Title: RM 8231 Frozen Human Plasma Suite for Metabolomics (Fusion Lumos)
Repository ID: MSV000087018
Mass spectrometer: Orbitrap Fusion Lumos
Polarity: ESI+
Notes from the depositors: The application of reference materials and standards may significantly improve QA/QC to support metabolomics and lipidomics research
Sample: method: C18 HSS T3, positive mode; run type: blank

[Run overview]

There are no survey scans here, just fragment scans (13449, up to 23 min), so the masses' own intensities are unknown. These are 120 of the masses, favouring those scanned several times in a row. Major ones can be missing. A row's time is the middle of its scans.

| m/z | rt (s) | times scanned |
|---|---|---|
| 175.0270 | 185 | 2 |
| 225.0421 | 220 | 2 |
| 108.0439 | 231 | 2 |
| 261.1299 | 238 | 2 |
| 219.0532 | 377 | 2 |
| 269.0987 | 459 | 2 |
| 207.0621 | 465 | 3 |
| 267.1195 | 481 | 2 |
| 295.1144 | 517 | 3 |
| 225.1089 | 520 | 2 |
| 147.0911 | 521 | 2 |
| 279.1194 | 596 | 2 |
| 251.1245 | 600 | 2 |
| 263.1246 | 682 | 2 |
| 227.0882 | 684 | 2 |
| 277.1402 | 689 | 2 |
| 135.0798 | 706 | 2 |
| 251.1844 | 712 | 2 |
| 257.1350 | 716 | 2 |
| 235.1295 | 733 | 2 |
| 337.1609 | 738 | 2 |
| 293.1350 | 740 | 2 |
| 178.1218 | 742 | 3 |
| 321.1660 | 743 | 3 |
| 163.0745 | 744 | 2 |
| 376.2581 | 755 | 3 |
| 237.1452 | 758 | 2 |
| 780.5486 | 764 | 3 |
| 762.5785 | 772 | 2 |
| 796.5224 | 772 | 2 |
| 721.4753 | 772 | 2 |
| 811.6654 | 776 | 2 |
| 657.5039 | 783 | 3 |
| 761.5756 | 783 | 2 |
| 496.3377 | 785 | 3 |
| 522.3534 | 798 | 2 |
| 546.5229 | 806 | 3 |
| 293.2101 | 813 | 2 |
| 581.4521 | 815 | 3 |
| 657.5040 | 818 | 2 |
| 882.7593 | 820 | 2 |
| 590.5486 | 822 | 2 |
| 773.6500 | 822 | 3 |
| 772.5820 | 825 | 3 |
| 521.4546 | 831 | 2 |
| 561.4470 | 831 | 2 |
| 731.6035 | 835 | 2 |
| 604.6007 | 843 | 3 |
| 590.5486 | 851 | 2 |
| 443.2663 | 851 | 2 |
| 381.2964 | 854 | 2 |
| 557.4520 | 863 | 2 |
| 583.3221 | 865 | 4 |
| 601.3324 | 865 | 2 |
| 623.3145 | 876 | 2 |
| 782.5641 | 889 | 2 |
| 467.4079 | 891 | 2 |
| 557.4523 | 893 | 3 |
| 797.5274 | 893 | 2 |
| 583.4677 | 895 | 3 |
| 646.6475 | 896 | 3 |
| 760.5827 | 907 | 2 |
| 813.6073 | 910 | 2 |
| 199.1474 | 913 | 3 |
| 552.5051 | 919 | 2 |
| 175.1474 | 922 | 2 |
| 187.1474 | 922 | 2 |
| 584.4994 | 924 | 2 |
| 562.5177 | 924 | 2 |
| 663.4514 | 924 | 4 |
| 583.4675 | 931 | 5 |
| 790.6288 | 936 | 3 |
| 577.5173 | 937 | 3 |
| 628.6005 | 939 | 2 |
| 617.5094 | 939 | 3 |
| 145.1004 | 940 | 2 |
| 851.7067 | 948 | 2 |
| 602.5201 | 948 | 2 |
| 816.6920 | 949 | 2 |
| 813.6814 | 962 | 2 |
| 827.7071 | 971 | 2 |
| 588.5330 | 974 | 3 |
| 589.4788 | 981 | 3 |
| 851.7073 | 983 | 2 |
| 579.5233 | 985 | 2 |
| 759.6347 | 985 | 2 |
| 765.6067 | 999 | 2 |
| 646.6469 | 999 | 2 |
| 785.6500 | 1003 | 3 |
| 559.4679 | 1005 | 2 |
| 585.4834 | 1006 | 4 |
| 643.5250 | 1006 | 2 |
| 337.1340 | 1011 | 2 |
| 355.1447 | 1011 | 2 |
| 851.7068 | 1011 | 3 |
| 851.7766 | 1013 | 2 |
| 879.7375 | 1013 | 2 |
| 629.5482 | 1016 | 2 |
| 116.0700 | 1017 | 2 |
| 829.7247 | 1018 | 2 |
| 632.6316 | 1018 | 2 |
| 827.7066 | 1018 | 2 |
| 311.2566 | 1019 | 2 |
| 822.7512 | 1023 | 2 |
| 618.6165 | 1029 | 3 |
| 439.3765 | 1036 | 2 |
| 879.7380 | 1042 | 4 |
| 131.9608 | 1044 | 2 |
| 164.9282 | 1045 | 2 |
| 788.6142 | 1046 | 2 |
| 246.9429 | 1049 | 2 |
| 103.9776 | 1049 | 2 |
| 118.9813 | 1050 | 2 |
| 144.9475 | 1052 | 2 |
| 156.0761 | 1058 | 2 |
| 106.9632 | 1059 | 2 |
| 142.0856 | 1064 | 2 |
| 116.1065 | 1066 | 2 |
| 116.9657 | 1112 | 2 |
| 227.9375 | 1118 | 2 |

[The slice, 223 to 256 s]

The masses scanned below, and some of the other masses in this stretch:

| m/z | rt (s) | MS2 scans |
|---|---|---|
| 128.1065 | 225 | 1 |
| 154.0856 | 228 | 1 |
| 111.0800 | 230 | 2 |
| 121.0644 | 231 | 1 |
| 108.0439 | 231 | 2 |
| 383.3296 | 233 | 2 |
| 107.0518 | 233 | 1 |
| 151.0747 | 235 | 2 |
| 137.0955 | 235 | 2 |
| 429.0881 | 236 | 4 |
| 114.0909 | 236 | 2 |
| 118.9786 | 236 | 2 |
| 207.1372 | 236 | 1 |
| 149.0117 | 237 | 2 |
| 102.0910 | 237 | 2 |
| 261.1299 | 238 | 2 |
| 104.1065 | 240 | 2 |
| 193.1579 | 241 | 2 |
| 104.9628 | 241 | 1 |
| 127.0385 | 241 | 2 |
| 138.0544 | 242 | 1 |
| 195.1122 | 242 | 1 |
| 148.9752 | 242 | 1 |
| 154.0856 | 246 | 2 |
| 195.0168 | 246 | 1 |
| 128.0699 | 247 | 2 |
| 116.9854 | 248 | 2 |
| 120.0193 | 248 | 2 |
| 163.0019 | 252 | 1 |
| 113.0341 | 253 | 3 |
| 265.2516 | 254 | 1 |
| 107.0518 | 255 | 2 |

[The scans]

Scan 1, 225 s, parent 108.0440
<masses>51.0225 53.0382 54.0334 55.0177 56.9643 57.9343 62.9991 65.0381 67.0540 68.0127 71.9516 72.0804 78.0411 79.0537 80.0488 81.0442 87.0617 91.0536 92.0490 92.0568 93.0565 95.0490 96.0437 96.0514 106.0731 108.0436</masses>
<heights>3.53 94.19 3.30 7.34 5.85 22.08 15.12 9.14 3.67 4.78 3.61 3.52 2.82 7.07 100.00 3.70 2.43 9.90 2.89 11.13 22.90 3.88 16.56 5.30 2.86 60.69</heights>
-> Ion formula C6H6NO+; adduct and structure open.
Fragment ions: m/z 108.0436 C6H6NO+ (precursor); m/z 80.0488 C5H6N+; m/z 68.0127 C3H2NO+; m/z 65.0381 C5H5+; m/z 55.0177 C3H3O+; m/z 53.0382 C4H5+

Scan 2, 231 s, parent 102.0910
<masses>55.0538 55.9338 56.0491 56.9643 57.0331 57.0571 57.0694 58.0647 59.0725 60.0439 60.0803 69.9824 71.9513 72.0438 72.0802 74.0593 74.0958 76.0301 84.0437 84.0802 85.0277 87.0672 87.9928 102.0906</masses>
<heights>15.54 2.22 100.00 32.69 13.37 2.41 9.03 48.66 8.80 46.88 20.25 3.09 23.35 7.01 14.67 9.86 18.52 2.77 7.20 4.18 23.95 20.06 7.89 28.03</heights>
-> Ion formula C5H12NO+; adduct and structure open. Possibly formed in the source.
Fragment ions: m/z 102.0906 C5H12NO+ (precursor); m/z 84.0802 C5H10N+; m/z 74.0958 C4H12N+; m/z 74.0593 C3H8NO+; m/z 72.0802 C4H10N+; m/z 72.0438 C3H6NO+; m/z 60.0803 C3H10N+; m/z 60.0439 C2H6NO+; m/z 58.0647 C3H8N+; m/z 57.0694 C4H9+; m/z 57.0331 C3H5O+; m/z 56.0491 C3H6N+; m/z 55.0538 C4H7+

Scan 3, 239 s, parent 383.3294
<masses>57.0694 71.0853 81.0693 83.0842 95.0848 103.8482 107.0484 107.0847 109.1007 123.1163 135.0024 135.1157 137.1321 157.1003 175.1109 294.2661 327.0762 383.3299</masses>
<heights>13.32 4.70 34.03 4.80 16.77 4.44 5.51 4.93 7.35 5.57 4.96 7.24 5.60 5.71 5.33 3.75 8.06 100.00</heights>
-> Ion formula C27H43O+; adduct and structure open. Class: Steroids and steroid derivatives.
Fragment ions: m/z 383.3299 C27H43O+ (precursor); m/z 175.1109 C12H15O+; m/z 157.1003 C12H13+; m/z 137.1321 C10H17+; m/z 135.1157 C10H15+; m/z 123.1163 C9H15+; m/z 109.1007 C8H13+; m/z 107.0847 C8H11+; m/z 107.0484 C7H7O+; m/z 95.0848 C7H11+; m/z 83.0842 C6H11+; m/z 81.0693 C6H9+; m/z 71.0853 C5H11+; m/z 57.0694 C4H9+

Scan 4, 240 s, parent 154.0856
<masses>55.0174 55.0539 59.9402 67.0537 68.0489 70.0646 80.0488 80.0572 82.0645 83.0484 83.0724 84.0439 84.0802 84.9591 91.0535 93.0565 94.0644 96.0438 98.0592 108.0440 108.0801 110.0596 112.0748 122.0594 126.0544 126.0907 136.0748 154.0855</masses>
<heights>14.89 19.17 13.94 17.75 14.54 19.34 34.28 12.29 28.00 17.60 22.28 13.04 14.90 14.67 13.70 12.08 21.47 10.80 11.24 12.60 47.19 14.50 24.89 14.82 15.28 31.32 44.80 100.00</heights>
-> Ion formula C8H12NO2+; adduct and structure open.
Fragment ions: m/z 154.0855 C8H12NO2+ (precursor); m/z 136.0748 C8H10NO+; m/z 126.0907 C7H12NO+; m/z 126.0544 C6H8NO2+; m/z 122.0594 C7H8NO+; m/z 112.0748 C6H10NO+; m/z 110.0596 C6H8NO+; m/z 108.0801 C7H10N+; m/z 108.0440 C6H6NO+; m/z 98.0592 C5H8NO+; m/z 96.0438 C5H6NO+; m/z 94.0644 C6H8N+; m/z 93.0565 C6H7N+•; m/z 91.0535 C7H7+; m/z 84.0802 C5H10N+; m/z 84.0439 C4H6NO+; m/z 83.0484 C5H7O+; m/z 82.0645 C5H8N+; m/z 80.0488 C5H6N+; m/z 70.0646 C4H8N+; m/z 68.0489 C4H6N+; m/z 67.0537 C5H7+; m/z 55.0539 C4H7+; m/z 55.0174 C3H3O+

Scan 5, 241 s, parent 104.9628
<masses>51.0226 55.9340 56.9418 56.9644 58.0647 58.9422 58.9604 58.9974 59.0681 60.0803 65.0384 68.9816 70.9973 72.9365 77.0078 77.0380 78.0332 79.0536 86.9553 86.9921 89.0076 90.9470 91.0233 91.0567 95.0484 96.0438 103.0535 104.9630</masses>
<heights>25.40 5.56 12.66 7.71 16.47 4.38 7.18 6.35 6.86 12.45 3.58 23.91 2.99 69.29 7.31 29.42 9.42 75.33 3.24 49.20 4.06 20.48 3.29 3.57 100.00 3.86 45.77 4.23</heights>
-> Likely inorganic or metal-containing ion. A better scan would help confirm this.

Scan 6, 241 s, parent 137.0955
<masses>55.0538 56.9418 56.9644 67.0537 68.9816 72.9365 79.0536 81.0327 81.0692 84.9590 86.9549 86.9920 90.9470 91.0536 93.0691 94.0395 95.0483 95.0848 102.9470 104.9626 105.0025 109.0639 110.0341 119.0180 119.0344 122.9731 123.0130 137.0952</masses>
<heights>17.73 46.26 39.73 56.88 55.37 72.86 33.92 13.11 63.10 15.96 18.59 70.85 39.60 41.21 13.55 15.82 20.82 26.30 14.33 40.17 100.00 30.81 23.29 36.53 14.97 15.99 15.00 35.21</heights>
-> Ion formula probably C9H13O+. Some main peaks are unassigned, so the spectrum may be mixed.

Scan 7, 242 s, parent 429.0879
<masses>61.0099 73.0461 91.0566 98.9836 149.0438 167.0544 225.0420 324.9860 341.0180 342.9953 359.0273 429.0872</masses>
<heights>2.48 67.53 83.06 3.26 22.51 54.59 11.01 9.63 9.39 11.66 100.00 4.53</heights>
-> Likely siloxane background ion.

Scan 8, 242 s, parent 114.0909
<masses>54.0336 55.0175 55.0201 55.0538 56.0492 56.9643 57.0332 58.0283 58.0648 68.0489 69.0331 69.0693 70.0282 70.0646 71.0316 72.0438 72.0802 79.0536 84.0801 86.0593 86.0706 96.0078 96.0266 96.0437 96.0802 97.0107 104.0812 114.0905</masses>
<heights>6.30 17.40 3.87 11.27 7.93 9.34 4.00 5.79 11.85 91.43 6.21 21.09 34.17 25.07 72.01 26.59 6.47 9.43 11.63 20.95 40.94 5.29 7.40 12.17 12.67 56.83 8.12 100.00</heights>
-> C6H12NO+; most likely C6H11NO as [M+H]+. No structure assigned.
Ranked candidates for C6H11NO [M+H]+: Caprolactam, OC1=NCCCCC1, p=0.32; 2-imino-4-methylpentanal, CC(C)CC(=N)C=O, p=0.05; 2-iminohexanal, CCCCC(=N)C=O, p=0.05; none of these, p=0.58
Fragment ions: m/z 114.0905 C6H12NO+ (precursor); m/z 96.0802 C6H10N+; m/z 86.0593 C4H8NO+; m/z 84.0801 C5H10N+; m/z 79.0536 C6H7+; m/z 72.0802 C4H10N+; m/z 72.0438 C3H6NO+; m/z 70.0646 C4H8N+; m/z 70.0282 C3H4NO+; m/z 69.0693 C5H9+; m/z 69.0331 C4H5O+; m/z 68.0489 C4H6N+; m/z 58.0648 C3H8N+; m/z 58.0283 C2H4NO+; m/z 57.0332 C3H5O+; m/z 56.0492 C3H6N+; m/z 55.0538 C4H7+; m/z 55.0175 C3H3O+; m/z 54.0336 C3H4N+

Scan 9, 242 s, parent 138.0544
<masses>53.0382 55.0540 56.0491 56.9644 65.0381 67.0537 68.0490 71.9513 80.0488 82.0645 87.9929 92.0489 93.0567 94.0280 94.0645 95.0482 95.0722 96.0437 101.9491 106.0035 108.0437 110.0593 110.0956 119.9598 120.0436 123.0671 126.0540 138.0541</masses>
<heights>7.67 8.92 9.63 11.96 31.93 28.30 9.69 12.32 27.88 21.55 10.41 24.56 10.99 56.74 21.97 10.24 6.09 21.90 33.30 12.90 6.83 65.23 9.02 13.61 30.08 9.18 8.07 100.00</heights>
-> Tentatively 1-(2-hydroxyethyl)pyrrole-2-carboxylic acid, O=C(O)c1cccn1CCO or a related isomer (C7H9NO3, [M+H-H2O]+).
Ranked candidates: 1-(2-hydroxyethyl)pyrrole-2-carboxylic acid, O=C(O)c1cccn1CCO as [M+H-H2O]+, p=0.27; 4,5-dihydro-1H-pyrano[3,4-b]pyrrol-7-one, O=C1OCCc2cc[nH]c21 as [M+H]+, p=0.03; none of these, p=0.70
Fragment ions: m/z 138.0541 C7H8NO2+ (precursor); m/z 120.0436 C7H6NO+; m/z 110.0593 C6H8NO+; m/z 108.0437 C6H6NO+; m/z 96.0437 C5H6NO+; m/z 95.0482 C6H7O+; m/z 94.0645 C6H8N+; m/z 94.0280 C5H4NO+; m/z 93.0567 C6H7N+•; m/z 92.0489 C6H6N+; m/z 82.0645 C5H8N+; m/z 80.0488 C5H6N+; m/z 68.0490 C4H6N+; m/z 67.0537 C5H7+; m/z 65.0381 C5H5+; m/z 56.0491 C3H6N+; m/z 55.0540 C4H7+; m/z 53.0382 C4H5+

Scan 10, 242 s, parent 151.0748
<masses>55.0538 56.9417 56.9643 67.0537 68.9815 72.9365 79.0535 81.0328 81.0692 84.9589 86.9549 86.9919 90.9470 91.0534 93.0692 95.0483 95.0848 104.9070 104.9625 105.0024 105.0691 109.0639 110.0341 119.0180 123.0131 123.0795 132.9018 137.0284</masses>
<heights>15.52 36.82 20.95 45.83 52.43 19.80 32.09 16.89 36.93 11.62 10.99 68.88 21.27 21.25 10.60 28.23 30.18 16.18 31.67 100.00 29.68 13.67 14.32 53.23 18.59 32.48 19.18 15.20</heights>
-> Ion formula probably C9H11O2+. Another ion of the same compound would help confirm this. Some main peaks are unassigned, so the spectrum may be mixed.

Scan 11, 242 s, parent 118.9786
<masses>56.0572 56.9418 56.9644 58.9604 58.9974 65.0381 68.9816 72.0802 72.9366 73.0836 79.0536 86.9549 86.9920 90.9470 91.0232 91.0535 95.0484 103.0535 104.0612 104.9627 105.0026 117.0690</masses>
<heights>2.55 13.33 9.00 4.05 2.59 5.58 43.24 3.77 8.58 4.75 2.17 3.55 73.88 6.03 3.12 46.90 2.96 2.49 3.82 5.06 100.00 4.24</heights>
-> Likely iron adduct ion: FeC2H7O2+. A better scan would help confirm this.

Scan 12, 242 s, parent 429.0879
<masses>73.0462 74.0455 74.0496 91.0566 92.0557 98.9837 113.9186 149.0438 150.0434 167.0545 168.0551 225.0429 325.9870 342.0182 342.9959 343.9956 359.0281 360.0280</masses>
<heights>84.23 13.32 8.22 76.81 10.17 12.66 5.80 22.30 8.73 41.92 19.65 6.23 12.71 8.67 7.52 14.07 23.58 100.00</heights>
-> Likely siloxane background ion. A better scan would help confirm this.

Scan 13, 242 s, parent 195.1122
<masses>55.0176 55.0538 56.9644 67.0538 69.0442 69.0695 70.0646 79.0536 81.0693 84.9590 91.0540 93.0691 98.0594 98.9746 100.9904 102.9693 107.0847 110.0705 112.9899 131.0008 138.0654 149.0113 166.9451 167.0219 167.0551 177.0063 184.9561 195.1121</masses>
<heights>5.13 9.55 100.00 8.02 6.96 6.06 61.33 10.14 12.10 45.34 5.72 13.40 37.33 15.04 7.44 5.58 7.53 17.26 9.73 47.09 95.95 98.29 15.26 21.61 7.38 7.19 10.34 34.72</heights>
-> Ion formula probably C10H15N2O2+. Some main peaks are unassigned, so the spectrum may be mixed.

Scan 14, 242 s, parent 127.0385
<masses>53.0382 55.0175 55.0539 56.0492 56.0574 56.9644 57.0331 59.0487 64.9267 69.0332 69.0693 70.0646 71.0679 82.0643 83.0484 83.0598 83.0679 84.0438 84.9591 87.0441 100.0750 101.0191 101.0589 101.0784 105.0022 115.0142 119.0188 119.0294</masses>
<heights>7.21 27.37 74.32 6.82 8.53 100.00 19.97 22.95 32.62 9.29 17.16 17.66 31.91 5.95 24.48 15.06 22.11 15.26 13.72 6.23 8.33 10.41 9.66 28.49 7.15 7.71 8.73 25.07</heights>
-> Losses from the precursor: CO2 to 83.0484. By mass alone: 83.0484 C5H7O+, 69.0332 C4H5O+, 57.0331 C3H5O+, 55.0539 C4H7+, 55.0175 C3H3O+, 53.0382 C4H5+.

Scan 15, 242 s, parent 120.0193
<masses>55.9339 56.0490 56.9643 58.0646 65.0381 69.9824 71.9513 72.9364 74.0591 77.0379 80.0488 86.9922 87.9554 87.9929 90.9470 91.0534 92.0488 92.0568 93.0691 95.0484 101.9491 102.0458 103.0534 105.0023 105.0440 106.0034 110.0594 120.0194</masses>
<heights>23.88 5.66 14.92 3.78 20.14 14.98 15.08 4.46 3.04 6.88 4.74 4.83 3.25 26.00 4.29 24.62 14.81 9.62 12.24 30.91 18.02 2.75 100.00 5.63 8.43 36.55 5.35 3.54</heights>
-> Losses from the precursor: CH4O to 87.9929. By mass alone: 65.0381 C5H5+, 56.0490 C3H6N+.

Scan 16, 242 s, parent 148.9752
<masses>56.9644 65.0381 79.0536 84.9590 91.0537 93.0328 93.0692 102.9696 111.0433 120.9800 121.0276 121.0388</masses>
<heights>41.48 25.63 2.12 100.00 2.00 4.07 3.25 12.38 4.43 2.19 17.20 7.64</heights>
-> Likely inorganic or metal-containing ion. A better scan would help confirm this.

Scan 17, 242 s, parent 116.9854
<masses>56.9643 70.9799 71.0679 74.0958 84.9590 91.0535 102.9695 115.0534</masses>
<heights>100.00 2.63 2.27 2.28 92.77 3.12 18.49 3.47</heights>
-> Likely inorganic or metal-containing ion.

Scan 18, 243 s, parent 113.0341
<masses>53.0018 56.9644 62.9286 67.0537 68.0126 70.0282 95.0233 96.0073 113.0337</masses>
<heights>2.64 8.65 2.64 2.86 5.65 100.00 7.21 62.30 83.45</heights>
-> [M+H]+ of C4H4N2O2; best candidate, uncertain: Uracil, O=c1cc[nH]c(=O)[nH]1. Class: Diazines.
Ranked candidates for C4H4N2O2 [M+H]+: Uracil, O=c1cc[nH]c(=O)[nH]1, p=0.61; none of these, p=0.39
Fragment ions: m/z 113.0337 C4H5N2O2+ (precursor); m/z 96.0073 C4H2NO2+; m/z 95.0233 C4H3N2O+; m/z 70.0282 C3H4NO+; m/z 68.0126 C3H2NO+

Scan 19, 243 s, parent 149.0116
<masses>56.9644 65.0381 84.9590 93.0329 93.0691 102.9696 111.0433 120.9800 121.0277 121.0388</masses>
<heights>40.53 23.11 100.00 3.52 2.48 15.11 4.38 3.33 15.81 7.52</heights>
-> Losses from the precursor: C2H6O to 102.9696.

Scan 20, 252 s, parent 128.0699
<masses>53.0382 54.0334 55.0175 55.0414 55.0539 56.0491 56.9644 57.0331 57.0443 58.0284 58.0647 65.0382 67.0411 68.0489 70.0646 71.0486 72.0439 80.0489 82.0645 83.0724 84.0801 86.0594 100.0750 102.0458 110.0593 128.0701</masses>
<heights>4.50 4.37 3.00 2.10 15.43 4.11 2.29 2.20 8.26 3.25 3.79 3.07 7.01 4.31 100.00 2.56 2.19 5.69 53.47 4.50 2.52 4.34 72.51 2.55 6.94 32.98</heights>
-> Ion formula C6H10NO2+; adduct and structure open.
Fragment ions: m/z 128.0701 C6H10NO2+ (precursor); m/z 110.0593 C6H8NO+; m/z 100.0750 C5H10NO+; m/z 86.0594 C4H8NO+; m/z 82.0645 C5H8N+; m/z 80.0489 C5H6N+; m/z 70.0646 C4H8N+; m/z 68.0489 C4H6N+; m/z 56.0491 C3H6N+; m/z 55.0539 C4H7+; m/z 54.0334 C3H4N+; m/z 53.0382 C4H5+

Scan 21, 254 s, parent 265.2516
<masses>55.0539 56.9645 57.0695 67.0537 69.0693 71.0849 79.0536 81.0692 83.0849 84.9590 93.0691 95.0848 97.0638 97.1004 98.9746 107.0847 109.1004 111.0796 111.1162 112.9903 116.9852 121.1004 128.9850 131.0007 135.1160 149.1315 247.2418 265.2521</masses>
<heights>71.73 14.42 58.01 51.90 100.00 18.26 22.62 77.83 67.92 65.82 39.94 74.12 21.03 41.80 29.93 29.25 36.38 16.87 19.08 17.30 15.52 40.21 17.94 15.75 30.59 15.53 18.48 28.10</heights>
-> Ion formula C18H33O+; adduct and structure open. Class: Fatty Acyls.
Fragment ions: m/z 265.2521 C18H33O+ (precursor); m/z 149.1315 C11H17+; m/z 135.1160 C10H15+; m/z 121.1004 C9H13+; m/z 111.1162 C8H15+; m/z 111.0796 C7H11O+; m/z 109.1004 C8H13+; m/z 107.0847 C8H11+; m/z 97.1004 C7H13+; m/z 97.0638 C6H9O+; m/z 95.0848 C7H11+; m/z 93.0691 C7H9+; m/z 83.0849 C6H11+; m/z 81.0692 C6H9+; m/z 79.0536 C6H7+; m/z 71.0849 C5H11+; m/z 69.0693 C5H9+; m/z 67.0537 C5H7+; m/z 57.0695 C4H9+; m/z 55.0539 C4H7+

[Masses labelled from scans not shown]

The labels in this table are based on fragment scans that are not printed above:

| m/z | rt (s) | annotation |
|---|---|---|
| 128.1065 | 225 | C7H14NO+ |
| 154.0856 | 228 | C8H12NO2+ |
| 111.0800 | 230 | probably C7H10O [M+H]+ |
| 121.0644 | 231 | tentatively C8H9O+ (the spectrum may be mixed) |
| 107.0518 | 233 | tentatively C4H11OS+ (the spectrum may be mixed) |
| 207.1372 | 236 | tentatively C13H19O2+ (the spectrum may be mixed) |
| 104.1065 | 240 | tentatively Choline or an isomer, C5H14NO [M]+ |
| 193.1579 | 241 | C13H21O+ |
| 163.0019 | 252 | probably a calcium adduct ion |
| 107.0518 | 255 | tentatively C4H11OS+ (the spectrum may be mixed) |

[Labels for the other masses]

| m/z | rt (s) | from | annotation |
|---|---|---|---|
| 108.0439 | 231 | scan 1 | C6H6NO+ |
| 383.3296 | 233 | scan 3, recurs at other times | C27H43O+ (perhaps background, or a peak's tail) |
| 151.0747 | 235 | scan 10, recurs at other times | tentatively C9H11O2+ (the spectrum may be mixed) (perhaps background, or a peak's tail) |
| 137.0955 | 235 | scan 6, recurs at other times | tentatively C9H13O+ (the spectrum may be mixed) (perhaps background, or a peak's tail) |
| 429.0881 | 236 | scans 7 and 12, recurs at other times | probably a siloxane background ion (perhaps background, or a peak's tail) |
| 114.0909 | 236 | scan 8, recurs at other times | probably C6H11NO [M+H]+ (perhaps background, or a peak's tail) |
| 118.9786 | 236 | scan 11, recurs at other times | probably an iron adduct ion (perhaps background, or a peak's tail) |
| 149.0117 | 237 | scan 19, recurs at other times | unassigned (perhaps background, or a peak's tail) |
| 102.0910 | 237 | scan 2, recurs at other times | C5H12NO+ (perhaps background, or a peak's tail) |
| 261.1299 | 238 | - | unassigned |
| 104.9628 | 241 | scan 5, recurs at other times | probably an inorganic or metal-containing ion (perhaps background, or a peak's tail) |
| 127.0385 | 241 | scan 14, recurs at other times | unassigned (perhaps background, or a peak's tail) |
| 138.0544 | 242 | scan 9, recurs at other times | tentatively 1-(2-hydroxyethyl)pyrrole-2-carboxylic acid or an isomer, C7H9NO3 [M+H-H2O]+ (perhaps background, or a peak's tail) |
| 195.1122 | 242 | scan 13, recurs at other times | tentatively C10H15N2O2+ (the spectrum may be mixed) (perhaps background, or a peak's tail) |
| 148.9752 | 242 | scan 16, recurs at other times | probably an inorganic or metal-containing ion (perhaps background, or a peak's tail) |
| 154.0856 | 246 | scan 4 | C8H12NO2+ |
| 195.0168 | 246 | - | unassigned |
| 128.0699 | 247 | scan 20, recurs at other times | C6H10NO2+ (perhaps background, or a peak's tail) |
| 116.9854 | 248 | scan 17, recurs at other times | probably an inorganic or metal-containing ion (perhaps background, or a peak's tail) |
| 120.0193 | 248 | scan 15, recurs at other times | unassigned (perhaps background, or a peak's tail) |
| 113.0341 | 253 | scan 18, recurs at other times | tentatively Uracil, C4H4N2O2 [M+H]+ (perhaps background, or a peak's tail) |
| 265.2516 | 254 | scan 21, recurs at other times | C18H33O+ (perhaps background, or a peak's tail) |